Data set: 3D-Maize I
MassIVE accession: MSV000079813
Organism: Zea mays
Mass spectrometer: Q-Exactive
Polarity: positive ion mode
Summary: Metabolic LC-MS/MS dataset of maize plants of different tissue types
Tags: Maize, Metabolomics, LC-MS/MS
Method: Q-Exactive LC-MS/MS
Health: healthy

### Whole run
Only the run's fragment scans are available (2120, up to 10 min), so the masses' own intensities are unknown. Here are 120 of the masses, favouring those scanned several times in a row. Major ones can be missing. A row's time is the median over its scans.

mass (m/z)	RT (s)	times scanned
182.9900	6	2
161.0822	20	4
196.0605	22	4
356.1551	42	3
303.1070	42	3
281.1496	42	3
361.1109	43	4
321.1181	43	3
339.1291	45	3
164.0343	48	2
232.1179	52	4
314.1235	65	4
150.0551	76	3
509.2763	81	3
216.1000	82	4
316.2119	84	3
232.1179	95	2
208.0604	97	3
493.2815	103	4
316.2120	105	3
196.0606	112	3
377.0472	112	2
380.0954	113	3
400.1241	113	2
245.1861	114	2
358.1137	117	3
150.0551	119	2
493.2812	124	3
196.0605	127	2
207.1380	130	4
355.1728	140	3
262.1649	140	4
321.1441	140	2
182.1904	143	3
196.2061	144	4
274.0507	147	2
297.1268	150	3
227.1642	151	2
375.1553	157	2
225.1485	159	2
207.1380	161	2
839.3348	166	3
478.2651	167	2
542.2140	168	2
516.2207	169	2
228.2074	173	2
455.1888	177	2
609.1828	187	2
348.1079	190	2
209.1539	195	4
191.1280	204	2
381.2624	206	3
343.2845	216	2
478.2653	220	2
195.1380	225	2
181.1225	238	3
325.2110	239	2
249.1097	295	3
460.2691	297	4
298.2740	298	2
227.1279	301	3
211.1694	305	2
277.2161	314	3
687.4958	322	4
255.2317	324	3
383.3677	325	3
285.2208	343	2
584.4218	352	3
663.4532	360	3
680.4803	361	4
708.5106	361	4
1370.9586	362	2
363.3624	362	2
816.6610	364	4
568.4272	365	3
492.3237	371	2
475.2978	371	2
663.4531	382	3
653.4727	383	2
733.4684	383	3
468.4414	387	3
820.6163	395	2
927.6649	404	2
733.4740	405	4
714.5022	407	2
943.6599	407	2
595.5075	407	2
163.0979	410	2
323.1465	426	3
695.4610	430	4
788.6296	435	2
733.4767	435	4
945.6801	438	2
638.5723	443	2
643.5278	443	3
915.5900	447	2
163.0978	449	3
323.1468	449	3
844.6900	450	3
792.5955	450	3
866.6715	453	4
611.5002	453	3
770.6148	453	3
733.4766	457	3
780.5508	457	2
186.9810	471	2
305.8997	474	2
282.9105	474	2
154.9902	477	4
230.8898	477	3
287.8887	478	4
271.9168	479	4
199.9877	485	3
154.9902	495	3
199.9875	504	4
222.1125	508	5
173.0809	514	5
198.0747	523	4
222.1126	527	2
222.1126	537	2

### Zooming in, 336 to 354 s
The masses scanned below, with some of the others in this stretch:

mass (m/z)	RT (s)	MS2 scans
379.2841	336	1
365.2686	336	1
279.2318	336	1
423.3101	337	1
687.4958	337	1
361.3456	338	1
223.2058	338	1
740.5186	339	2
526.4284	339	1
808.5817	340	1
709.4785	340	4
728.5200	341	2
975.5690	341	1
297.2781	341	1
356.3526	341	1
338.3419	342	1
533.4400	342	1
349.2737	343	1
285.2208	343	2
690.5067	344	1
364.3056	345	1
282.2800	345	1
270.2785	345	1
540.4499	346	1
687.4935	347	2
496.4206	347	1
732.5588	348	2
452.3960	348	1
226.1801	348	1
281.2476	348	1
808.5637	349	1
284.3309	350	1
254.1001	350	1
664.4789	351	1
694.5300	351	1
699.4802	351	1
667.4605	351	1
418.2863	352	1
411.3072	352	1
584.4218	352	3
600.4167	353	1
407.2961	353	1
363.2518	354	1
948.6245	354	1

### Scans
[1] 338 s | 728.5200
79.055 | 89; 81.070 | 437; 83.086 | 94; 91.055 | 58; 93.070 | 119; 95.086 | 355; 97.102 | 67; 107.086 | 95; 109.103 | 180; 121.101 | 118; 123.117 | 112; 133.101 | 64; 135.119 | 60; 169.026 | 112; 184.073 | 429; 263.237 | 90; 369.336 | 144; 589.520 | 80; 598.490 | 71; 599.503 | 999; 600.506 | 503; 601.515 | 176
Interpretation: Tentative composition C40H75NO8P+.
Annotated peaks: 79.055 C6H7+; 81.070 C6H9+; 83.086 C6H11+; 91.055 C7H7+; 93.070 C7H9+; 95.086 C7H11+; 97.102 C7H13+; 107.086 C8H11+; 121.101 C9H13+; 123.117 C9H15+; 133.101 C10H13+; 169.026 C4H10O5P+; 184.073 C5H15NO4P+; 263.237 C18H31O+; 369.336 C23H45O3+; 589.520 C38H69O4+ (loss of C2H6NO4P); 599.503 C39H67O4+
Chance of each structure for C40H71O8P [M+NH4]+: 0.13 CCCCCC=CCC=CCCCCCCCC(=O)OCC(COP(=O)(O)OC)OC(=O)CCCCCCCC=CCC=CCCCCC; 0.87 something else

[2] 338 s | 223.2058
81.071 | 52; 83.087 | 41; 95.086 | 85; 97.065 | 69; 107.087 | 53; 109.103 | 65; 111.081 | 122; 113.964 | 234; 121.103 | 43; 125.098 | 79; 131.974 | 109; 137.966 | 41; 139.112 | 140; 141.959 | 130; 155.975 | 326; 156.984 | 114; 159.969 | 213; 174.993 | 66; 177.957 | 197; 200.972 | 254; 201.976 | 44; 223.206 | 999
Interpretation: C15H27O+; most likely C15H26O as [M+H]+. No structure assigned. Some main peaks are unassigned, so the spectrum may be mixed.

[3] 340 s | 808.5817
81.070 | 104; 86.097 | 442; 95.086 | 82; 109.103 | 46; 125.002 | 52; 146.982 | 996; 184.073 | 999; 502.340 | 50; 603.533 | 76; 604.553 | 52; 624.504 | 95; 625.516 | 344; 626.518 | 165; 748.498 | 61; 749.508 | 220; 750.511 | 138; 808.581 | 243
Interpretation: Tentative composition C44H84NNaO8P+. Class: Glycerophospholipids.
Annotated peaks: 81.070 C6H9+; 86.097 C5H12N+; 95.086 C7H11+; 146.982 C2H5NaO4P+; 603.533 C37H72NaO4+; 808.581 C44H84NNaO8P+ precursor

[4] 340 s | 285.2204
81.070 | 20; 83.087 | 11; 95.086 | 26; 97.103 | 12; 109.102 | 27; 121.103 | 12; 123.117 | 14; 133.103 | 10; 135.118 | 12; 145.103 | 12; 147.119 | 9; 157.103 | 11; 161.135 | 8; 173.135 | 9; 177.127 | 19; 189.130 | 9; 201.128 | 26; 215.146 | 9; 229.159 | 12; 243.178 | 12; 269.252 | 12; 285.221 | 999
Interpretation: Composition C20H29O+; not identified further. This scan alone may not settle the call.

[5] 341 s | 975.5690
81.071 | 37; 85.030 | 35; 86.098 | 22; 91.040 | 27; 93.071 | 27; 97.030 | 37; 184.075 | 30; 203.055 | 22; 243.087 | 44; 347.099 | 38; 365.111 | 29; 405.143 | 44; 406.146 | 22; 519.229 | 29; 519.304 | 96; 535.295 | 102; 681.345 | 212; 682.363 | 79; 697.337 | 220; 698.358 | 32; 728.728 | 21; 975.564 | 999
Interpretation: By mass alone: 97.030 C5H5O2+, 91.040 C3H7O3+.

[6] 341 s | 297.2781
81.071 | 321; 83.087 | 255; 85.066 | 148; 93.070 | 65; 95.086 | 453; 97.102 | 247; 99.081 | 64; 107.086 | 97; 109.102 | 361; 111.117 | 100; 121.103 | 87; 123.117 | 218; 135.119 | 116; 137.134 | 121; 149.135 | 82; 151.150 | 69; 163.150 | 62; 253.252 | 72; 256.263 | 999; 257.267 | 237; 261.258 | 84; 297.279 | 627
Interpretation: C19H37O2+; most likely C19H36O2 as [M+H]+. No structure assigned.

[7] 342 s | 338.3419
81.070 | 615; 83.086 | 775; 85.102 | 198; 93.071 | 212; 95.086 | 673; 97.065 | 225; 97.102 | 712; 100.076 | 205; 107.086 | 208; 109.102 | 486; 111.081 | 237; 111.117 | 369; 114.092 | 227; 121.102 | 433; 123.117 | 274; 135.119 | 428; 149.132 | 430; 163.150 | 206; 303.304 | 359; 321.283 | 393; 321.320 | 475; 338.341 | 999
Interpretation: C22H44NO+; most likely C22H43NO as [M+H]+. No structure assigned. Class: Fatty Acyls.
Annotated peaks: 81.070 C6H9+; 83.086 C6H11+; 85.102 C6H13+; 95.086 C7H11+; 97.065 C6H9O+; 97.102 C7H13+; 100.076 C5H10NO+; 107.086 C8H11+; 109.102 C8H13+; 111.081 C7H11O+; 111.117 C8H15+; 114.092 C6H12NO+; 121.102 C9H13+; 123.117 C9H15+; 149.132 C11H17+; 338.341 C22H44NO+ precursor

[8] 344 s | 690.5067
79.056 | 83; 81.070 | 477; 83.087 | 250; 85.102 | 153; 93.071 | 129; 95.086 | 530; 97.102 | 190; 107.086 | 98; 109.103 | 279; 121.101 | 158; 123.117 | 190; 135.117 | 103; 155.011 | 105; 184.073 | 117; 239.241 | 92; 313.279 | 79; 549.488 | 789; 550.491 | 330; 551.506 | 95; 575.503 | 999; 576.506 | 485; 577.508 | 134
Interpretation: Composition C37H73NO8P+; not identified further. Class: Glycerophospholipids.
Annotated peaks: 81.070 C6H9+; 85.102 C6H13+; 95.086 C7H11+; 97.102 C7H13+; 107.086 C8H11+; 121.101 C9H13+; 123.117 C9H15+; 135.117 C10H15+; 155.011 C3H8O5P+; 184.073 C5H15NO4P+; 549.488 C35H65O4+ (loss of C2H8NO4P); 551.506 C35H67O4+ (loss of C2H6NO4P)

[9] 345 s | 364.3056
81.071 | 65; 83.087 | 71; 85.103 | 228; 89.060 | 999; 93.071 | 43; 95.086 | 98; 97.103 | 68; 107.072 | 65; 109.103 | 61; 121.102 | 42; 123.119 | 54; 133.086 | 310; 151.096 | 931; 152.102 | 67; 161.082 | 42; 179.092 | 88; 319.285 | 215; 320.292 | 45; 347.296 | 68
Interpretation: Tentatively 2-[2-(2-dodecoxyethoxy)ethoxy]ethyl formate, CCCCCCCCCCCCOCCOCCOCCOC=O or a related isomer (C19H38O5, [M+NH4]+).
Annotated peaks: 93.071 C7H9+; 95.086 C7H11+; 121.102 C9H13+; 151.096 C6H15O4+; 161.082 C7H13O4+; 179.092 C7H15O5+ (loss of C12H27N); 319.285 C18H39O4+ (loss of CH3NO)

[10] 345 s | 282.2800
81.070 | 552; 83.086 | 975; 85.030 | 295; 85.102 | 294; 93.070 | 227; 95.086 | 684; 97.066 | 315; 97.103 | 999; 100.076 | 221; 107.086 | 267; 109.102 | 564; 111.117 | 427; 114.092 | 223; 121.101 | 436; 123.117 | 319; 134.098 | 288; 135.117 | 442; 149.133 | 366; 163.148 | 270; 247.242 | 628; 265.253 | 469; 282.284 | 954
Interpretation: Composition C18H36NO+; not identified further. Class: Fatty Acyls.
Annotated peaks: 81.070 C6H9+; 83.086 C6H11+ (loss of C12H25NO); 85.102 C6H13+ (loss of C12H23NO); 93.070 C7H9+; 95.086 C7H11+ (loss of C11H25NO); 100.076 C5H10NO+ (loss of C13H26); 107.086 C8H11+; 109.102 C8H13+ (loss of C10H23NO); 111.117 C8H15+ (loss of C10H21NO); 114.092 C6H12NO+ (loss of C12H24); 121.101 C9H13+; 123.117 C9H15+ (loss of C9H21NO); 135.117 C10H15+; 149.133 C11H17+; 247.242 C18H31+ (loss of H2O + NH3); 265.253 C18H33O+ (loss of NH3)

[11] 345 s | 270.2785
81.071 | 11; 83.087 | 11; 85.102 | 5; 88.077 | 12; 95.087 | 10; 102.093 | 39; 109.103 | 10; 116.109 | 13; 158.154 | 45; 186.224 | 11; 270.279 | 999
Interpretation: Composition C17H36NO+; not identified further. This scan alone may not settle the call.

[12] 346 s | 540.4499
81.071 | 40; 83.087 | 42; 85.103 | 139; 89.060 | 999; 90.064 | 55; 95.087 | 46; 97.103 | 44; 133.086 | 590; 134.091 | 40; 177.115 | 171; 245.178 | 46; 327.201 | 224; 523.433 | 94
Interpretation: Tentatively CCCCCCCCCCCCCCOCCOCCOCCOCCOCCOCCOCCO or a related isomer (C28H58O8, [M+NH4]+). Class: Organooxygen compounds.
Annotated peaks: 327.201 C14H31O8+

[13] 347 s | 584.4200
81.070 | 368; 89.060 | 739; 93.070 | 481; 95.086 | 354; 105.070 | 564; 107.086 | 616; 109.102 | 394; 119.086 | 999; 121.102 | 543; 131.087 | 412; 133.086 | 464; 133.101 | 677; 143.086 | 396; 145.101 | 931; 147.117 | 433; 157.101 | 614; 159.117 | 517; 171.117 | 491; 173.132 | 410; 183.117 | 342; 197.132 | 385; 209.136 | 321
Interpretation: By mass alone: 173.132 C13H17+, 171.117 C13H15+, 159.117 C12H15+, 157.101 C12H13+, 147.117 C11H15+, 145.101 C11H13+, 143.086 C11H11+, 133.101 C10H13+, 121.102 C9H13+, 119.086 C9H11+, 109.102 C8H13+, 107.086 C8H11+, 105.070 C8H9+, 95.086 C7H11+, 93.070 C7H9+, 89.060 C4H9O2+, 81.070 C6H9+. Often a marker: 89.060 (polyethylene glycol unit); isomers are possible.

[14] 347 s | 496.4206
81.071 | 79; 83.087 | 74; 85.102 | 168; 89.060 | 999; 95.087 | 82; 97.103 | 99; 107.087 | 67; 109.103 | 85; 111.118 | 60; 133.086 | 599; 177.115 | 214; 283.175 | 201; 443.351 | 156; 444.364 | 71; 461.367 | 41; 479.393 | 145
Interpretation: Tentative composition C26H58NO7+. This scan alone may not settle the call.
Annotated peaks: 85.102 C6H13+; 283.175 C12H27O7+

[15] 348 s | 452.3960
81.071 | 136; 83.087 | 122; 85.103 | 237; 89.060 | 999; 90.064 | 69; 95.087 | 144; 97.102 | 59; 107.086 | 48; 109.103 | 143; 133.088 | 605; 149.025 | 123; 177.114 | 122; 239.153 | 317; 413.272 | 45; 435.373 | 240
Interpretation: Composition C24H54NO6+; not identified further. This scan alone may not settle the call.

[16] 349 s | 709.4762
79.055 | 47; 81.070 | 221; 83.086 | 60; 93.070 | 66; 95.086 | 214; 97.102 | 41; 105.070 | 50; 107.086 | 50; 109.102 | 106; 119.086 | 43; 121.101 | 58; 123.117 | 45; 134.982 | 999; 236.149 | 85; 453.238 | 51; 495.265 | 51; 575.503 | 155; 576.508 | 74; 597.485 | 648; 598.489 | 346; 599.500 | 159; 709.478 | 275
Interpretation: C38H71NaO8P+; most likely C38H71O8P as [M+Na]+. No structure assigned. Class: Glycerophospholipids.
Annotated peaks: 79.055 C6H7+; 81.070 C6H9+; 83.086 C6H11+; 93.070 C7H9+; 95.086 C7H11+; 97.102 C7H13+; 105.070 C8H9+; 107.086 C8H11+; 109.102 C8H13+; 119.086 C9H11+; 121.101 C9H13+; 123.117 C9H15+; 134.982 CH5NaO4P+; 453.238 C22H39NaO6P+; 709.478 C38H71NaO8P+ precursor
Chance of each structure for C38H71O8P [M+Na]+: 0.21 CCCCCC=CCC=CCCCCCCCC(=O)OC(COC(=O)CCCCCCCCCCCCCCC)COP(=O)(O)OC; 0.04 CCCC=CCC=CCCCCCCCC(=O)OC(COC(=O)CCCCCCCCCCCCCCCCC)COP(=O)(O)OC; 0.03 CCCCCC=CCC=CCCCCCCCCCC(=O)OC(COC(=O)CCCCCCCCCCCCC)COP(=O)(O)OC; 0.03 CCCCCCC=CCC=CCCCCCCCC(=O)OC(COC(=O)CCCCCCCCCCCCCC)COP(=O)(O)OC; 0.69 something else

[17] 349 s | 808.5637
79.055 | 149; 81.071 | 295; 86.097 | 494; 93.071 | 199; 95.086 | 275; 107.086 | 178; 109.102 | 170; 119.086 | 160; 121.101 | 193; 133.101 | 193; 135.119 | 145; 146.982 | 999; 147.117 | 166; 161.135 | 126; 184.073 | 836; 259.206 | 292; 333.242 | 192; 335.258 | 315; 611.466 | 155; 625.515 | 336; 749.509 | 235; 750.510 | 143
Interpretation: By mass alone: 147.117 C11H15+, 133.101 C10H13+, 121.101 C9H13+, 119.086 C9H11+, 109.102 C8H13+, 107.086 C8H11+, 95.086 C7H11+, 86.097 C5H12N+, 81.071 C6H9+, 79.055 C6H7+.

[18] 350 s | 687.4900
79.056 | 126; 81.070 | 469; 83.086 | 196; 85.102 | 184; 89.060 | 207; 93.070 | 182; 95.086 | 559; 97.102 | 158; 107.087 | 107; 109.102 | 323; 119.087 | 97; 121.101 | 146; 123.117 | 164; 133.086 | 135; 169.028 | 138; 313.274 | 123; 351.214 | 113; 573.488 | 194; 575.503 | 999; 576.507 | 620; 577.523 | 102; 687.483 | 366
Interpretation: By mass alone: 123.117 C9H15+, 121.101 C9H13+, 109.102 C8H13+, 97.102 C7H13+, 95.086 C7H11+, 93.070 C7H9+, 89.060 C4H9O2+, 85.102 C6H13+, 83.086 C6H11+, 81.070 C6H9+. Often a marker: 89.060 (polyethylene glycol unit); isomers are possible.

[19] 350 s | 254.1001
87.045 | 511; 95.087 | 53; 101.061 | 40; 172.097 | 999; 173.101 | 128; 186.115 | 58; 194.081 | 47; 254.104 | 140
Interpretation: Tentatively 2-[acetyl(2-acetyloxyethyl)amino]ethyl acetate, CC(=O)OCCN(CCOC(C)=O)C(C)=O (C10H17NO5, [M+Na]+).
Annotated peaks: 87.045 C4H7O2+ (loss of C6H10NNaO3); 172.097 C8H14NO3+ (loss of C2H3NaO2); 194.081 C10H12NO3+
Chance of each structure for C10H17NO5 [M+Na]+: 0.64 2-[acetyl(2-acetyloxyethyl)amino]ethyl acetate, CC(=O)OCCN(CCOC(C)=O)C(C)=O; 0.36 something else

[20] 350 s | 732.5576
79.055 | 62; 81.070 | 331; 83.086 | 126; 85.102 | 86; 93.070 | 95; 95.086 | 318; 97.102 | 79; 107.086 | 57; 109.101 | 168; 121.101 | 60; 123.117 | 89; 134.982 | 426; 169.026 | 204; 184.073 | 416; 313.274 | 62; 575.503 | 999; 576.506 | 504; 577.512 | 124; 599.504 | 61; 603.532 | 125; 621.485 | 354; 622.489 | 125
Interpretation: C40H79NO8P+; most likely C40H78NO8P as [M+H]+. No structure assigned.
Annotated peaks: 79.055 C6H7+; 81.070 C6H9+; 83.086 C6H11+; 85.102 C6H13+; 93.070 C7H9+; 95.086 C7H11+; 97.102 C7H13+; 107.086 C8H11+; 109.101 C8H13+; 121.101 C9H13+; 123.117 C9H15+; 169.026 C4H10O5P+; 184.073 C5H15NO4P+; 313.274 C19H37O3+; 575.503 C37H67O4+; 599.504 C39H67O4+; 621.485 C34H70O7P+ (loss of C6H9NO)
Chance of each structure for C40H75O8P [M+NH4]+: 0.10 CCCCCC=CCC=CCCCCCCCC(=O)OC(COC(=O)CCCCCCCCCCCCCCC)COP(=O)(O)OCCC; 0.04 CCCCCC=CCC=CCCCCCCCCCC(=O)OC(COC(=O)CCCCCCCCCCCCCCC)COP(=O)(O)OC; 0.04 CCCCCCCCC=CCCCCCCCC(=O)OCC(COP(=O)(O)OC)OC(=O)CCCCCCCC=CCCCCCCCC; 0.82 something else

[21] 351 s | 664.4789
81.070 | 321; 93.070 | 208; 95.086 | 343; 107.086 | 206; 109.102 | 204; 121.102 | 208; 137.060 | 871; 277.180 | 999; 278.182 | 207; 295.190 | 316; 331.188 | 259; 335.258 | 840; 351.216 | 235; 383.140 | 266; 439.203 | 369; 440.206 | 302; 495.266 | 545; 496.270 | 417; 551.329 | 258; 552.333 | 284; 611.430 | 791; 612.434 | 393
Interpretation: C38H66NO8+; most likely C38H62O8 as [M+NH4]+. No structure assigned.
Annotated peaks: 81.070 C6H9+; 93.070 C7H9+; 95.086 C7H11+; 107.086 C8H11+; 109.102 C8H13+; 121.102 C9H13+; 137.060 C8H9O2+; 277.180 C17H25O3+; 295.190 C17H27O4+; 335.258 C21H35O3+; 351.216 C20H31O5+; 611.430 C38H59O6+ (loss of 2 H2O + NH3)

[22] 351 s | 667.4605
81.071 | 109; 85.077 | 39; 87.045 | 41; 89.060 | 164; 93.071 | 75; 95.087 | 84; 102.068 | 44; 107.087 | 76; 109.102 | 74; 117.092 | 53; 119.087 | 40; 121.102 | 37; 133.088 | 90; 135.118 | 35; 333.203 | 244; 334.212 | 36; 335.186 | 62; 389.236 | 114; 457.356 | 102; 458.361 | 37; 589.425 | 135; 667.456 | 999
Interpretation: By mass alone: 121.102 C9H13+, 119.087 C9H11+, 117.092 C6H13O2+, 107.087 C8H11+, 93.071 C7H9+, 89.060 C4H9O2+, 87.045 C4H7O2+, 85.077 C4H9N2+. Often a marker: 89.060 (polyethylene glycol unit); isomers are possible.

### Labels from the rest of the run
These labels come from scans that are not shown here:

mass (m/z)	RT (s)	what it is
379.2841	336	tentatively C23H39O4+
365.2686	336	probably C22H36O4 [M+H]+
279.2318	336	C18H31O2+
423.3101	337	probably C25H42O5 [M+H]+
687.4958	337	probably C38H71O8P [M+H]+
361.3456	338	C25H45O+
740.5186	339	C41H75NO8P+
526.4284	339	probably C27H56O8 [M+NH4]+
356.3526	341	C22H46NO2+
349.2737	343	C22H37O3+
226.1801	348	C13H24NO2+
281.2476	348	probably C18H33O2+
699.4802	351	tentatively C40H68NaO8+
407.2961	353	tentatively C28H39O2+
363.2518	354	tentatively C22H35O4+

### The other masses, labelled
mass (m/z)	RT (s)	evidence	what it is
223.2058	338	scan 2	probably C15H26O [M+H]+ (the spectrum may be mixed)
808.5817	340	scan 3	tentatively C44H84NNaO8P+
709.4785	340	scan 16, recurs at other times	probably C38H71O8P [M+Na]+ (perhaps background, or a peak's tail)
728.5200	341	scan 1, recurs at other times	tentatively C40H75NO8P+ (perhaps background, or a peak's tail)
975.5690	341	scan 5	unlabelled
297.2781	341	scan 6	probably C19H36O2 [M+H]+
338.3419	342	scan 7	probably C22H43NO [M+H]+
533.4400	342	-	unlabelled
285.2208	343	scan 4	probably C20H29O+
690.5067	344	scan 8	C37H73NO8P+
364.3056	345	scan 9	tentatively 2-[2-(2-dodecoxyethoxy)ethoxy]ethyl formate or an isomer, C19H38O5 [M+NH4]+, usually a lab contaminant
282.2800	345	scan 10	C18H36NO+
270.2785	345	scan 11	probably C17H36NO+
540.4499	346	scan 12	tentatively CCCCCCCCCCCCCCOCCOCCOCCOCCOCCOCCOCCO or an isomer, C28H58O8 [M+NH4]+, usually a lab contaminant
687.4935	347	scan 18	unlabelled
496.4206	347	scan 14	tentatively C26H58NO7+
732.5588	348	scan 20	probably C40H78NO8P [M+H]+
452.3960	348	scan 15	probably C24H54NO6+
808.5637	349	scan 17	unlabelled
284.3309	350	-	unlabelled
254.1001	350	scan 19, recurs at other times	tentatively 2-[acetyl(2-acetyloxyethyl)amino]ethyl acetate, C10H17NO5 [M+Na]+, usually a lab contaminant (perhaps background, or a peak's tail)
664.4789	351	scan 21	probably C38H62O8 [M+NH4]+
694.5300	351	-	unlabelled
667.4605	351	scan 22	unlabelled
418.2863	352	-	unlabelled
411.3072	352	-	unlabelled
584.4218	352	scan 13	unlabelled
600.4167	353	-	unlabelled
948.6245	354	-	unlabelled